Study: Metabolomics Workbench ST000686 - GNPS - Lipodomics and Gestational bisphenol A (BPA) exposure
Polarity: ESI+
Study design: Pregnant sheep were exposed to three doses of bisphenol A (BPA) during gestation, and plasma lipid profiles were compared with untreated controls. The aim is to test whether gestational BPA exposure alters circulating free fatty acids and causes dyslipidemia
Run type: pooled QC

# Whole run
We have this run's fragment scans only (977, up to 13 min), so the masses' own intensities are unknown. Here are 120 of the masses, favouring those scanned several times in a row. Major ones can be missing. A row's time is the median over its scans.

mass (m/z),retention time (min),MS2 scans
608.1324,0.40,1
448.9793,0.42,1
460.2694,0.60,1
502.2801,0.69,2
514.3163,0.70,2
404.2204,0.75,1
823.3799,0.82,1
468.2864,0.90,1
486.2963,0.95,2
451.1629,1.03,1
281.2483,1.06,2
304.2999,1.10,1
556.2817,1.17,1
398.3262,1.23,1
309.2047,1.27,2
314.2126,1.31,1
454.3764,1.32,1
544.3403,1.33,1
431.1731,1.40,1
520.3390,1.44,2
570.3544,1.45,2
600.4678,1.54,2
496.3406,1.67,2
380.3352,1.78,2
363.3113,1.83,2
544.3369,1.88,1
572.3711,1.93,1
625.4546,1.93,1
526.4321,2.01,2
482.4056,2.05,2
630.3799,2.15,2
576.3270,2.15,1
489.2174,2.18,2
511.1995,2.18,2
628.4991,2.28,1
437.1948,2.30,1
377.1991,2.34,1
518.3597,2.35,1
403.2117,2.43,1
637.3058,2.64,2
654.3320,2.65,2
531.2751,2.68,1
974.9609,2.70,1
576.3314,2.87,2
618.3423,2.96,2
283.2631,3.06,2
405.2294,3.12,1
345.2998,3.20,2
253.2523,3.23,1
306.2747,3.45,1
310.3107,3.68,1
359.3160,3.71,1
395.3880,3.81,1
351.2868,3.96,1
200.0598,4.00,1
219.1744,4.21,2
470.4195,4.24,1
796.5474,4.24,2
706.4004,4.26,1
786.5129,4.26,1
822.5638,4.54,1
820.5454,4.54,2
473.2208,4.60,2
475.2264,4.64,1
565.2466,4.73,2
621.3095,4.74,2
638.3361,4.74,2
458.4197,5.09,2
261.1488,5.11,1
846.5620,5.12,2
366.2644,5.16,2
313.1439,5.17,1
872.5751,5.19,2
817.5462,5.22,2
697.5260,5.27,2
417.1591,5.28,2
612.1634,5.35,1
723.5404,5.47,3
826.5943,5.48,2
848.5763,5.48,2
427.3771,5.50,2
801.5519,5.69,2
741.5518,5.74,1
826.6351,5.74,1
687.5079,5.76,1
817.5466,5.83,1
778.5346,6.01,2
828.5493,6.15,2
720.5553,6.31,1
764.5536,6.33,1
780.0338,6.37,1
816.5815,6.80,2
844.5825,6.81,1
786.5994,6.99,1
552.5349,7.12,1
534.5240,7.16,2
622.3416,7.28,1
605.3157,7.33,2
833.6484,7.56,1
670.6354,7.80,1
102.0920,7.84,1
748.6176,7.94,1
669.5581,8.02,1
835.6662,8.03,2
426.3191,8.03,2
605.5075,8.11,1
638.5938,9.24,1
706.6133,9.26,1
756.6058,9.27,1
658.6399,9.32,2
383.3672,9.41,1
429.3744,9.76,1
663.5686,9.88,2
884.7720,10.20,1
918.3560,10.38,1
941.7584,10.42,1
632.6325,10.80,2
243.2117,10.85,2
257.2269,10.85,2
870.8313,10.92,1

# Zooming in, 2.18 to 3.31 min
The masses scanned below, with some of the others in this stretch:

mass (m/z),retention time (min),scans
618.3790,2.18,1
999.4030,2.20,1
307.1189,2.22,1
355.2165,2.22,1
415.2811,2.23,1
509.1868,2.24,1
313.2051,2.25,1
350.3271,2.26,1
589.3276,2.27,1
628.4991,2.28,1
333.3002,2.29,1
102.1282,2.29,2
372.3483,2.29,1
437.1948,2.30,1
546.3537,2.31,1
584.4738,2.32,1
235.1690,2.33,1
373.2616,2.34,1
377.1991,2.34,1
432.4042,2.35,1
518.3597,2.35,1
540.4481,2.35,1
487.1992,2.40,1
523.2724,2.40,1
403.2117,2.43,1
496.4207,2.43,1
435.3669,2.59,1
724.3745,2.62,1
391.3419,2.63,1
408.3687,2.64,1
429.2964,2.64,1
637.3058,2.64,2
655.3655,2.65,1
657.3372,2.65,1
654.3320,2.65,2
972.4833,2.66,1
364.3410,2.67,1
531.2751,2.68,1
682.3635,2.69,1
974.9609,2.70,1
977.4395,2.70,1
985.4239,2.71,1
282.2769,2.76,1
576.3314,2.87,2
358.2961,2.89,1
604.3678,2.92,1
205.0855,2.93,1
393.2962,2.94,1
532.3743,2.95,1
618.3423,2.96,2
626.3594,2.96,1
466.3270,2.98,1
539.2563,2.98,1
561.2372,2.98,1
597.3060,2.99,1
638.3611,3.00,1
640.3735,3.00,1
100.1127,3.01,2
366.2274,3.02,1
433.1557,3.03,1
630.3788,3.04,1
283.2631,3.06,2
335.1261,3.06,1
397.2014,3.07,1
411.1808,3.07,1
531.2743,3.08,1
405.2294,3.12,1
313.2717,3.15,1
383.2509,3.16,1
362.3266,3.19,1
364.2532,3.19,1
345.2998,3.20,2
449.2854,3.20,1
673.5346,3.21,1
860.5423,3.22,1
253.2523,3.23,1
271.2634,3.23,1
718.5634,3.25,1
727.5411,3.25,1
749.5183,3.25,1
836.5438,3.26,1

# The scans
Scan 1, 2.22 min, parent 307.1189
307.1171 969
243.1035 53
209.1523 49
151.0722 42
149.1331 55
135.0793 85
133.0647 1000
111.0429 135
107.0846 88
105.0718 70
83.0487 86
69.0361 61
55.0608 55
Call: Composition C16H19O6+; not identified further. (p = 0.96).
Peak assignments:
- 83.0487 C5H7O+
- 107.0846 C8H11+
- 111.0429 C6H7O2+
- 133.0647 C9H9O+
- 135.0793 C9H11O+
- 243.1035 C15H15O3+
- 307.1171 C16H19O6+ (precursor)

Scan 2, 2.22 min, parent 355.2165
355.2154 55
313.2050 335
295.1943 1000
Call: Precursor loses C2H2O to 313.2050, C2H4O2 to 295.1943. Formula candidates: C17H31N4O2S+, score 0.11.

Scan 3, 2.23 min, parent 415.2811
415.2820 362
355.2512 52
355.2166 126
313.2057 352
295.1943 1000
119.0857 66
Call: Composition C21H44KO5+; not identified further. This ion alone may not settle the call. Some main peaks are unassigned, so the spectrum may be mixed.

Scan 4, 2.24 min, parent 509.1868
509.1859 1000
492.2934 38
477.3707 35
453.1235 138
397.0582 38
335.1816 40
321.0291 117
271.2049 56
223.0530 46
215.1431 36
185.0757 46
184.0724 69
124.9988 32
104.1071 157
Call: Precursor loses C4H8 to 453.1235. By mass alone: 104.1071 C5H14NO+.

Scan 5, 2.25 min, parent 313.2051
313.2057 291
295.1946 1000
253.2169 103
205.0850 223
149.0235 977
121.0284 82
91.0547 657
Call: Precursor loses H2O to 295.1946. By mass alone: 91.0547 C7H7+.

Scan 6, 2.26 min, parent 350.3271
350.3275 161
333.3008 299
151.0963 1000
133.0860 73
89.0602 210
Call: [M+NH4]+ of C19H40O4; a weak lead is 2-[2-(2-tridecoxyethoxy)ethoxy]ethanol, CCCCCCCCCCCCCOCCOCCOCCO or something close to it. (p = 0.51).
Peak assignments:
- 151.0963 C6H15O4+
- 333.3008 C19H41O4+
- 350.3275 C19H44NO4+ (precursor)

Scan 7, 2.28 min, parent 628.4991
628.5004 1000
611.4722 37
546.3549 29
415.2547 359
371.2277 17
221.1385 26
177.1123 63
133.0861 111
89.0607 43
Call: Ion C32H70NO10+, likely [M+NH4]+ of C32H66O10; structure open. (p = 0.84).
Structure candidates for C32H66O10 [M+NH4]+, most likely first:
- 44% CCCCCCCCCCCCCCOCCOCCOCCOCCOCCOCCOCCOCCOCCO
- 3% CCCCCCCCCCCCC(C)OCCOCCOCCOCCOCCOCCOCCOCCOCCO (in silico)
- 53% something else
Peak assignments:
- 89.0607 C4H9O2+
- 133.0861 C6H13O3+
- 177.1123 C8H17O4+
- 221.1385 C10H21O5+
- 371.2277 C16H35O9+
- 415.2547 C18H39O10+
- 611.4722 C32H67O10+
- 628.5004 C32H70NO10+ (precursor)

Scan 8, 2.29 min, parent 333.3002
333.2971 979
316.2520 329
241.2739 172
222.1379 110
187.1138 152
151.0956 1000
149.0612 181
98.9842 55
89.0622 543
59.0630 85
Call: Appears at about the same time as scan 6, and the two masses fit one molecule, C19H40O4, as [M+NH4]+ there and [M+H]+ here. So this ion is probably C19H41O4+.

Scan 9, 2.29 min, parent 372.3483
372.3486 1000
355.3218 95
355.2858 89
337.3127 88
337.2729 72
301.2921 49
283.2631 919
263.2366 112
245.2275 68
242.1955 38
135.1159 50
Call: Best ion formula, uncertain: C22H46NO3+. (p = 0.80).
Peak assignments:
- 135.1159 C10H15+
- 283.2631 C18H35O2+
- 337.3127 C22H41O2+
- 355.3218 C22H43O3+
- 372.3486 C22H46NO3+ (precursor)

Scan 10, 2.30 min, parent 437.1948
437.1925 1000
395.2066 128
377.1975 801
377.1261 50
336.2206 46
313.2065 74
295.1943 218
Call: Formula candidates: C22H30KN4O3+, score 0.81. The first would be C22H30N4O3 as [M+K]+.

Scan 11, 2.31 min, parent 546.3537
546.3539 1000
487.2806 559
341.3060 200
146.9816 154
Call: Tentatively the lipid LPC 18:0 (C26H54NO7P, [M+Na]+). (p = 0.66).
Peak assignments:
- 146.9816 C2H5NaO4P+
- 341.3060 C21H41O3+
- 487.2806 C23H45NaO7P+
- 546.3539 C26H54NNaO7P+ (precursor)

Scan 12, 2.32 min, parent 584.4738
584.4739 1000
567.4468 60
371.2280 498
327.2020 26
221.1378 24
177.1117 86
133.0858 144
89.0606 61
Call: Ion C30H66NO9+, likely [M+NH4]+ of C30H62O9; structure open. (p = 0.81).
Structure candidates for C30H62O9 [M+NH4]+, most likely first:
- 43% CCCCCCCCCCCCCCOCCOCCOCCOCCOCCOCCOCCOCCO
- 5% CCCCCCCCCCCCC(C)OCCOCCOCCOCCOCCOCCOCCOCCO (in silico)
- 52% something else
Peak assignments:
- 89.0606 C4H9O2+
- 133.0858 C6H13O3+
- 177.1117 C8H17O4+
- 221.1378 C10H21O5+
- 327.2020 C14H31O8+
- 371.2280 C16H35O9+
- 567.4468 C30H63O9+
- 584.4739 C30H66NO9+ (precursor)

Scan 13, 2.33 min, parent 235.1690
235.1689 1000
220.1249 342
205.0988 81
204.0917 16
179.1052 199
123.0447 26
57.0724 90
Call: Composition C15H23O2+; not identified further.

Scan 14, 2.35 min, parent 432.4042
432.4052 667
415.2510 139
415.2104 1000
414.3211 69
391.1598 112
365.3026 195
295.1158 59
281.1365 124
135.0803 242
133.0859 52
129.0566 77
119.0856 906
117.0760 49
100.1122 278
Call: Best ion formula, uncertain: C25H54NO4+.

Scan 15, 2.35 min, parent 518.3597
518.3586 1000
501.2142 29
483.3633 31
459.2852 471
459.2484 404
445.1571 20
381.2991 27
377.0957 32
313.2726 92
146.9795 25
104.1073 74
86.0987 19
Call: Tentatively the lipid LPC O-17:0 (C25H54NO6P, [M+Na]+). (p = 0.59).
Peak assignments:
- 104.1073 C5H14NO+
- 313.2726 C19H37O3+
- 459.2852 C22H45NaO6P+
- 518.3586 C25H54NNaO6P+ (precursor)

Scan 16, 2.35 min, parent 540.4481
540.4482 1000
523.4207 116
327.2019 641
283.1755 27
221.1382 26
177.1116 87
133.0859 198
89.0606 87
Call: Ion C28H62NO8+, likely [M+NH4]+ of C28H58O8; structure open. (p = 0.87).
Structure candidates for C28H58O8 [M+NH4]+, most likely first:
- 26% CCCCCCCCCCCCCCOCCOCCOCCOCCOCCOCCOCCO
- 6% CCCCCCCCCCCCC(C)OCCOCCOCCOCCOCCOCCOCCO (in silico)
- 68% something else
Peak assignments:
- 283.1755 C12H27O7+
- 327.2019 C14H31O8+
- 523.4207 C28H59O8+
- 540.4482 C28H62NO8+ (precursor)

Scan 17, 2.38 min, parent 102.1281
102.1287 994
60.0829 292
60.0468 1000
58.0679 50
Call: Best ion formula, uncertain: C6H16N+.

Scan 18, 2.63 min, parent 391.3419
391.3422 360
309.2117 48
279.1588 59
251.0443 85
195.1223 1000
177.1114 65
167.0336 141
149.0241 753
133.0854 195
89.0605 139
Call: Ion C22H47O5+, likely [M+H]+ of C22H46O5; structure open. (p = 0.92).
Structure candidates for C22H46O5 [M+H]+, most likely first:
- 38% 2-[2-[2-(2-tetradecoxyethoxy)ethoxy]ethoxy]ethanol, CCCCCCCCCCCCCCOCCOCCOCCOCCO
- 3% CCCCCCCCCCCCC(C)OCCOCCOCCOCCO (in silico)
- 59% something else
Peak assignments:
- 195.1223 C8H19O5+
- 391.3422 C22H47O5+ (precursor)

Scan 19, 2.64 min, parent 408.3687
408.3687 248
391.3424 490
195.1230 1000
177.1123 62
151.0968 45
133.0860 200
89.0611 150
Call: Comes out with scan 18, and the two masses fit one molecule, C22H46O5, as [M+H]+ there and [M+NH4]+ here. [M+NH4]+ of C22H46O5; a weak lead is 2-[2-[2-(2-tetradecoxyethoxy)ethoxy]ethoxy]ethanol, CCCCCCCCCCCCCCOCCOCCOCCOCCO or something close to it. (p = 0.51). Likely class: Organooxygen compounds.
Peak assignments:
- 151.0968 C6H15O4+
- 195.1230 C8H19O5+
- 391.3424 C22H47O5+
- 408.3687 C22H50NO5+ (precursor)

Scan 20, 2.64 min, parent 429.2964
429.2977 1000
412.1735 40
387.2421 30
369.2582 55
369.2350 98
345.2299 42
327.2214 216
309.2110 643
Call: Elutes with scan 19, and together they fit one molecule, C22H46O5, as [M+NH4]+ there and [M+K]+ here. The ion is then C22H46KO5+.

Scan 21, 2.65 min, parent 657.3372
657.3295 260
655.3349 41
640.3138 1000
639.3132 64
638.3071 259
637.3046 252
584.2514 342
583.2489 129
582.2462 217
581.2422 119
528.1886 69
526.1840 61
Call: Precursor loses NH3 to 640.3138.

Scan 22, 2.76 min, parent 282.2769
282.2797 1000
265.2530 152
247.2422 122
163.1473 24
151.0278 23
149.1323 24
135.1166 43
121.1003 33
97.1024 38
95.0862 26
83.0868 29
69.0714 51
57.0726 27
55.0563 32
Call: Tentatively the lipid FA 18:1 amide (C18H35NO, [M+H]+). (p = 0.60).
Peak assignments:
- 69.0714 C5H9+
- 83.0868 C6H11+
- 95.0862 C7H11+
- 97.1024 C7H13+
- 121.1003 C9H13+
- 135.1166 C10H15+
- 149.1323 C11H17+
- 247.2422 C18H31+
- 265.2530 C18H33O+
- 282.2797 C18H36NO+ (precursor)

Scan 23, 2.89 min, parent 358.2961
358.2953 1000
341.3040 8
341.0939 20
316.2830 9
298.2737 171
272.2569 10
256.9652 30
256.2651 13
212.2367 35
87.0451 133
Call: Composition C20H40NO4+; not identified further. (p = 0.99).
Peak assignments:
- 87.0451 C4H7O2+
- 212.2367 C14H30N+
- 256.2651 C16H34NO+
- 272.2569 C16H34NO2+
- 298.2737 C18H36NO2+
- 316.2830 C18H38NO3+
- 358.2953 C20H40NO4+ (precursor)

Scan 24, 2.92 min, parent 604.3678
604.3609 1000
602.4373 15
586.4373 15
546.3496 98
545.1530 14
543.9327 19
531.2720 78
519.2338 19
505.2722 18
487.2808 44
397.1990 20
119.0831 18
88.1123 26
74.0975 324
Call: By mass alone: 88.1123 C5H14N+, 74.0975 C4H12N+.

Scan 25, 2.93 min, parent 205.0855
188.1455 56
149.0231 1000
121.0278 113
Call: Likely Monobutyl phthalate, CCCCOC(=O)c1ccccc1C(=O)O or a close isomer (C12H14O4, [M+H-H2O]+). (p = 0.84).
Structure candidates for C12H14O4 [M+H-H2O]+, most likely first:
- 40% Monobutyl phthalate, CCCCOC(=O)c1ccccc1C(=O)O
- 60% something else
Peak assignments:
- 121.0278 C7H5O2+
- 149.0231 C8H5O3+

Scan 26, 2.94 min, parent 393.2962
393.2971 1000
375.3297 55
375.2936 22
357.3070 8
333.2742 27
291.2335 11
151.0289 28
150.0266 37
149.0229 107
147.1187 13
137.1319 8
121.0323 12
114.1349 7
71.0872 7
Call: Composition C22H42NaO4+; not identified further. A better scan would help confirm this.

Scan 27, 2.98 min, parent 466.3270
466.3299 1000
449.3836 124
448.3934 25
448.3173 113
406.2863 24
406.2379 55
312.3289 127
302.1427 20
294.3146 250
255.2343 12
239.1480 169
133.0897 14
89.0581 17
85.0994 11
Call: Ion C23H49NO6P+, likely [M+H]+ of C23H48NO6P; structure open. (p = 0.87). Likely class: Glycerophospholipids.
Structure candidates for C23H48NO6P [M+H]+, most likely first:
- 11% CCCCCCCCC=CCCCCCCCCNCCOP(=O)(O)OCC(O)CO (in silico)
- 6% CCCCCCCCC=CCCCCCCCCC(CN)OP(=O)(O)OCC(O)CO
- 83% something else
Peak assignments:
- 294.3146 C20H40N+
- 312.3289 C20H42NO+
- 448.3173 C23H47NO5P+
- 466.3299 C23H49NO6P+ (precursor)

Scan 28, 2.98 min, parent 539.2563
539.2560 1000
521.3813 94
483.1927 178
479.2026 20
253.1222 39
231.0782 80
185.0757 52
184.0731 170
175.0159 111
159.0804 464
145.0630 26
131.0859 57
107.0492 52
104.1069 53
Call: Precursor loses C4H8 to 483.1927. By mass alone: 131.0859 C10H11+, 104.1069 C5H14NO+.

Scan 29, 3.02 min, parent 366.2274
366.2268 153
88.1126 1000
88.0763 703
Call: Formula candidates: C20H32NO5+, score 0.74. If C20H32NO5+: assigned ions: 88.1126 C5H14N+, 88.0763 C4H10NO+.

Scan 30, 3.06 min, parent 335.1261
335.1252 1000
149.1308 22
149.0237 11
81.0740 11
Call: Best ion formula, uncertain: C19H20NaO4+.

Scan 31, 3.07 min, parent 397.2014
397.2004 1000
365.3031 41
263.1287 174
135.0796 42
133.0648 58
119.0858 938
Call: Composition C24H29O5+; not identified further. (p = 0.94).
Structure candidates for C24H30O6 [M+H-H2O]+, most likely first:
- 21% Dimethyldibenzylidene sorbitol, Cc1ccc(C2OC3COC(c4ccc(C)c(C)c4)OC3C(C(O)CO)O2)cc1C
- 4% Cc1ccc(C)c(C2OC3COC(c4cc(C)ccc4C)OC3C(C(O)CO)O2)c1
- 75% something else
Peak assignments:
- 119.0858 C9H11+
- 133.0648 C9H9O+
- 135.0796 C9H11O+
- 263.1287 C15H19O4+
- 397.2004 C24H29O5+ (precursor)

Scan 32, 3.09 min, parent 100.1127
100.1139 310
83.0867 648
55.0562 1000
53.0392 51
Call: Composition C6H14N+; not identified further. Some main peaks are unassigned, so the spectrum may be mixed.

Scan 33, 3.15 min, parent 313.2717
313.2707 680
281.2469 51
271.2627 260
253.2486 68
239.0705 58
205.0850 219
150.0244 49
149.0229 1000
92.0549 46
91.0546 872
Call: Precursor loses C2H2O to 271.2627. By mass alone: 91.0546 C7H7+.

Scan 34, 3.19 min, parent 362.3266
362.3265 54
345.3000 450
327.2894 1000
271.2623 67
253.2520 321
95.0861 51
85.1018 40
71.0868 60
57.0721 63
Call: Probably MG 17:0, C20H40O4, as [M+NH4]+. (p = 0.83).
Peak assignments:
- 71.0868 C5H11+
- 85.1018 C6H13+
- 95.0861 C7H11+
- 253.2520 C17H33O+
- 271.2623 C17H35O2+
- 327.2894 C20H39O3+
- 345.3000 C20H41O4+
- 362.3265 C20H44NO4+ (precursor)

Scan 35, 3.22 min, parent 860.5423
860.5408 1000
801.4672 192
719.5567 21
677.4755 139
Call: Probably PC 38:6;O2, C46H80NO10P, as [M+Na]+. (p = 0.78).
Peak assignments:
- 801.4672 C43H71NaO10P+
- 860.5408 C46H80NNaO10P+ (precursor)

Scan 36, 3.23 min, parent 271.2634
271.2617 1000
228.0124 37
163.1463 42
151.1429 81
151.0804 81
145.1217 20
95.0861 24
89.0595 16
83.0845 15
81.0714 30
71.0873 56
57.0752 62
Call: Ion C17H35O2+, likely [M+H]+ of C17H34O2; structure open.

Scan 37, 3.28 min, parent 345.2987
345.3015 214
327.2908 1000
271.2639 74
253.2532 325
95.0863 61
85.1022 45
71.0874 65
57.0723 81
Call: Appears at about the same time as scan 34, and together they fit one molecule, C20H40O4, as [M+NH4]+ there and [M+H]+ here. Tentatively the lipid MG 17:0 (C20H40O4, [M+H]+). (p = 0.62).
Peak assignments:
- 85.1022 C6H13+
- 95.0863 C7H11+
- 253.2532 C17H33O+
- 271.2639 C17H35O2+
- 327.2908 C20H39O3+
- 345.3015 C20H41O4+ (precursor)

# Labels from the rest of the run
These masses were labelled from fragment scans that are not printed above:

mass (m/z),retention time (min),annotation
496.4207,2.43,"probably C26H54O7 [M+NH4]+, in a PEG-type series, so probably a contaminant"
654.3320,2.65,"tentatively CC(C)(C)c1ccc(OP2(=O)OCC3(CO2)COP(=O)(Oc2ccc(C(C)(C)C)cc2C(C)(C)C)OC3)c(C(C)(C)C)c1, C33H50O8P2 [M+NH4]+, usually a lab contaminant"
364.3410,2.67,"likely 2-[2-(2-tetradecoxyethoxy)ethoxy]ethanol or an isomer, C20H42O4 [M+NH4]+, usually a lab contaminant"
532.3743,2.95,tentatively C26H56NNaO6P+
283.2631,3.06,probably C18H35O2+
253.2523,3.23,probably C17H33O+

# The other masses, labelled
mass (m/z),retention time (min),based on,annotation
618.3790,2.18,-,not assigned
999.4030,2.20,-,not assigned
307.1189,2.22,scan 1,C16H19O6+
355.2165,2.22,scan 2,not assigned
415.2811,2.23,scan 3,probably C21H44KO5+ (the spectrum may be mixed)
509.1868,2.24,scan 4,not assigned
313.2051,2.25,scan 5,not assigned
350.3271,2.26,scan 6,"tentatively 2-[2-(2-tridecoxyethoxy)ethoxy]ethanol or an isomer, C19H40O4 [M+NH4]+, usually a lab contaminant"
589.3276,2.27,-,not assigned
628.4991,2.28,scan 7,"probably C32H66O10 [M+NH4]+, in a PEG-type series, so probably a contaminant"
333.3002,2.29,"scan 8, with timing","probably [M+H]+ of the molecule that gives 350.3271 (tentatively 2-[2-(2-tridecoxyethoxy)ethoxy]ethanol or an isomer), usually a lab contaminant"
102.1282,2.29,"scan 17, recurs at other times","tentatively C6H16N+ (perhaps background, or a peak's tail)"
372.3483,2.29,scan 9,tentatively C22H46NO3+
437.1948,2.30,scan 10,not assigned
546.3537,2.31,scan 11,"tentatively LPC 18:0, C26H54NO7P [M+Na]+"
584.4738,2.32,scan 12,"probably C30H62O9 [M+NH4]+, in a PEG-type series, so probably a contaminant"
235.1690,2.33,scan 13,probably C15H23O2+
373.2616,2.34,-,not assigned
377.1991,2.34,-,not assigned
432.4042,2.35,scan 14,tentatively C25H54NO4+
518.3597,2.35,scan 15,"tentatively LPC O-17:0, C25H54NO6P [M+Na]+"
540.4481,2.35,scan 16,"probably C28H58O8 [M+NH4]+, in a PEG-type series, so probably a contaminant"
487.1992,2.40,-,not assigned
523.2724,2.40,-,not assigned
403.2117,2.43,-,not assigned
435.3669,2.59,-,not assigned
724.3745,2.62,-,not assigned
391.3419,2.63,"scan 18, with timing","probably [M+H]+ of the molecule that gives 408.3687 (C22H46O5), usually a lab contaminant"
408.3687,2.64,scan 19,"tentatively 2-[2-[2-(2-tetradecoxyethoxy)ethoxy]ethoxy]ethanol or an isomer, C22H46O5 [M+NH4]+, usually a lab contaminant"
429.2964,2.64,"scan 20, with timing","probably [M+K]+ of the molecule that gives 408.3687 (C22H46O5), usually a lab contaminant"
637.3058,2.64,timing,"probably [M+H]+ of the molecule that gives 654.3320 (C33H50O8P2), usually a lab contaminant"
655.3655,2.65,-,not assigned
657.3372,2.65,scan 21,not assigned
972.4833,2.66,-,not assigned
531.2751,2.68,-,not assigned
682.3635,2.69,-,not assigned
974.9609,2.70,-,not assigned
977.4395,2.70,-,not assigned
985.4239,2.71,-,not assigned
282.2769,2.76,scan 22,"tentatively FA 18:1 amide, C18H35NO [M+H]+, usually a lab contaminant"
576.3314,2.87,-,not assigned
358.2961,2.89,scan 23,C20H40NO4+
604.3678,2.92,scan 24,not assigned
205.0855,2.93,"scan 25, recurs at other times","likely Monobutyl phthalate or an isomer, C12H14O4 [M+H-H2O]+, usually a lab contaminant (perhaps background, or a peak's tail)"
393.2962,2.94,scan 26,probably C22H42NaO4+
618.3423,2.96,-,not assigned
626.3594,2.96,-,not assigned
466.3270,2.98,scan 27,probably C23H48NO6P [M+H]+
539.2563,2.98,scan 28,not assigned
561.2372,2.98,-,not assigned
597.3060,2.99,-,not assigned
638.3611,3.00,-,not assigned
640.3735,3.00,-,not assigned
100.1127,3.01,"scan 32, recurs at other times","probably C6H14N+ (the spectrum may be mixed) (perhaps background, or a peak's tail)"
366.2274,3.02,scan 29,not assigned
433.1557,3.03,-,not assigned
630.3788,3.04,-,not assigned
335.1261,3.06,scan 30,tentatively C19H20NaO4+
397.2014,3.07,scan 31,C24H29O5+
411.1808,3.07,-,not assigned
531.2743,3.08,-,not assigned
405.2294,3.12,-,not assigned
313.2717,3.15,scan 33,not assigned
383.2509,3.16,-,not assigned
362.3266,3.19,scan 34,"likely MG 17:0, C20H40O4 [M+NH4]+"
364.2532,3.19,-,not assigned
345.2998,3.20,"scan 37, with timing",probably [M+H]+ of the molecule that gives 362.3266 (likely MG 17:0)
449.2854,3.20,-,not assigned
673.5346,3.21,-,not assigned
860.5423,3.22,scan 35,"likely PC 38:6;O2, C46H80NO10P [M+Na]+"
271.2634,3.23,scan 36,probably C17H34O2 [M+H]+
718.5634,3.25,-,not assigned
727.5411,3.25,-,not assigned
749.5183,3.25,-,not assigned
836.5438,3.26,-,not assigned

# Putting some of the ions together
- At 2.26 min, 2 masses probably come from one molecule, tentatively 2-[2-(2-tridecoxyethoxy)ethoxy]ethanol or an isomer (C19H40O4), usually a lab contaminant: 350.3271 [M+NH4]+ and 333.3002 [M+H]+.
- At 2.64 min, 3 masses probably come from one molecule, tentatively 2-[2-[2-(2-tetradecoxyethoxy)ethoxy]ethoxy]ethanol or an isomer (C22H46O5), usually a lab contaminant: 408.3687 [M+NH4]+, 391.3419 [M+H]+ and 429.2964 [M+K]+.
- At 2.65 min, 2 masses probably come from one molecule, tentatively CC(C)(C)c1ccc(OP2(=O)OCC3(CO2)COP(=O)(Oc2ccc(C(C)(C)C)cc2C(C)(C)C)OC3)c(C(C)(C)C)c1 (C33H50O8P2), usually a lab contaminant: 654.3320 [M+NH4]+ and 637.3058 [M+H]+.
- At 3.19 min, 2 masses probably come from one molecule, likely MG 17:0 (C20H40O4): 362.3266 [M+NH4]+ and 345.2998 [M+H]+.